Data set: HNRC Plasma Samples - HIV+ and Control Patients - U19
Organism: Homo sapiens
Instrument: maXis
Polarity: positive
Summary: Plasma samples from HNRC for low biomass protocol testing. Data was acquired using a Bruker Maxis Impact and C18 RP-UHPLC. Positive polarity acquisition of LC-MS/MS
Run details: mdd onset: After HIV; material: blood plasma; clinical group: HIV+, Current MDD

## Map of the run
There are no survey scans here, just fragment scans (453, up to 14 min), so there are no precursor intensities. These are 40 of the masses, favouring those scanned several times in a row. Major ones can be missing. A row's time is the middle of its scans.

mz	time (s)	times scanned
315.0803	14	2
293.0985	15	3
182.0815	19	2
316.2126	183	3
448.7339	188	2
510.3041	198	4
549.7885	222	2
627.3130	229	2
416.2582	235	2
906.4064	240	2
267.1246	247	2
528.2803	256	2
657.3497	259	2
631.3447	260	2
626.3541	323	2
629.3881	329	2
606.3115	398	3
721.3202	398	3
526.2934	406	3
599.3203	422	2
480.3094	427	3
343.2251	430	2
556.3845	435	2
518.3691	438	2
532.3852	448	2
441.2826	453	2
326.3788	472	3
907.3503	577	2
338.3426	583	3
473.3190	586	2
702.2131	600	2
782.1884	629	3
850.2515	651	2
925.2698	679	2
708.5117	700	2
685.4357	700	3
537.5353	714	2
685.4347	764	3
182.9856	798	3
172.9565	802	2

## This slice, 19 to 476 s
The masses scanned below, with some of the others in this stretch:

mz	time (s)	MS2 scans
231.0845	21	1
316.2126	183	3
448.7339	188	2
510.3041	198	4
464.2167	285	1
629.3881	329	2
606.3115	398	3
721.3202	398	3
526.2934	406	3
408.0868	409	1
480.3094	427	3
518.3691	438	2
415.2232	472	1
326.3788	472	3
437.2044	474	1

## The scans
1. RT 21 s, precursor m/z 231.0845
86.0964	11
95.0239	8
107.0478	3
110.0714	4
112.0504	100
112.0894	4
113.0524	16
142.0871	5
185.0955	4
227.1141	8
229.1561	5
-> By mass alone: 112.0504 C4H6N3O+, 95.0239 C4H3N2O+.

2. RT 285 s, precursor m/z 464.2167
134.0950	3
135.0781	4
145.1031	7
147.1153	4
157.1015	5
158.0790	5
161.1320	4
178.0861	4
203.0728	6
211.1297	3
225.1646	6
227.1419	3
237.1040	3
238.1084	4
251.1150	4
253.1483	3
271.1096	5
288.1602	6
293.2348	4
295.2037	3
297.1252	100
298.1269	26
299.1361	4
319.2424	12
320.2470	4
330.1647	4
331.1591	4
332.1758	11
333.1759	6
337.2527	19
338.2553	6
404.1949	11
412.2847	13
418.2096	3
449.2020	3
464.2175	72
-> Best ion formula, uncertain: C26H30N3O5+. This scan alone may not settle the call. (p = 0.77).
Peak assignments:
157.1015 = C12H13+
178.0861 = C10H12NO2+
225.1646 = C17H21+
288.1602 = C17H22NO3+
297.1252 = C20H15N3+•
332.1758 = C21H22N3O+
404.1949 = C24H26N3O3+
464.2175 = precursor

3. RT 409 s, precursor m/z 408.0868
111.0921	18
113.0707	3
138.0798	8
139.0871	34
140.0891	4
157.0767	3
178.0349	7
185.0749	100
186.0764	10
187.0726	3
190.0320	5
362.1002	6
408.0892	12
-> Best ion formula, uncertain: C18H22N3O2S3+. (p = 0.69).
Ranked candidates for C18H21N3O2S3 [M+H]+:
CN1C2SCC1(C)C(=O)N1C2CSC1C1CSC(c2ccccc2O)=N1 (in silico), p=17%
something else, p=83%
Peak assignments:
111.0921 = C6H11N2+
139.0871 = C7H11N2O+
178.0349 = C6H12NOS2+
185.0749 = C8H13N2OS+
190.0320 = C10H8NOS+
362.1002 = C17H20N3O2S2+
408.0892 = precursor

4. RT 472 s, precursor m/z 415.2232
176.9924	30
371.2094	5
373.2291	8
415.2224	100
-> [M+Na]+ of C19H37O6P; a weak lead is CPA(16:0/0:0), CCCCCCCCCCCCCCCC(=O)OCC1COP(=O)(O)O1 or something close to it. (p = 0.68). Class: Glycerophospholipids.
Peak assignments:
176.9924 = C3H7NaO5P+
415.2224 = precursor

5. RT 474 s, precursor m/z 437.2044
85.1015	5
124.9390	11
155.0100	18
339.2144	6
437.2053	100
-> Elutes with scan 4, and together they fit one molecule, C19H37O6P, as [M+Na]+ there and [M+2Na-H]+ here. Going by this scan only: Best ion formula, uncertain: C23H30N2NaO5+. (p = 0.51).
Peak assignments:
85.1015 = C6H13+
437.2053 = precursor

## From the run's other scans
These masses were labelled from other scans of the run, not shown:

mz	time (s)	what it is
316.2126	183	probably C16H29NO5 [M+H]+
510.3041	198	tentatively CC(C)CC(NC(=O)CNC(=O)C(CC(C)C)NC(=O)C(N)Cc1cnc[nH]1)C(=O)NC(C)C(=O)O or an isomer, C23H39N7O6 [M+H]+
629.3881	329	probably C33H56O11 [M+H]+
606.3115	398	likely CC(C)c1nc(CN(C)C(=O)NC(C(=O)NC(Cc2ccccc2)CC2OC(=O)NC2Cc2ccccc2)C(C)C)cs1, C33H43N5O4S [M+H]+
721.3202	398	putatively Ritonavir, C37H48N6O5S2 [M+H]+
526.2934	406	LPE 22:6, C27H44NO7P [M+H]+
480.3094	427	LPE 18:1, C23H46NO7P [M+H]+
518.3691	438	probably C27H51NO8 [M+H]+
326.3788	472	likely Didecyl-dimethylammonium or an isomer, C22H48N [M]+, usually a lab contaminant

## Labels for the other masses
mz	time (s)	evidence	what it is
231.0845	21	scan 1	unknown
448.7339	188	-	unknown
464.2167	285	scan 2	tentatively C26H30N3O5+
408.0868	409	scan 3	tentatively C18H22N3O2S3+
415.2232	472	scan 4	tentatively CPA(16:0/0:0) or an isomer, C19H37O6P [M+Na]+
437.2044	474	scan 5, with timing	tentatively C23H30N2NaO5+, though it may just be [M+2Na-H]+ of the molecule that gives 415.2232 (tentatively CPA(16:0/0:0) or an isomer)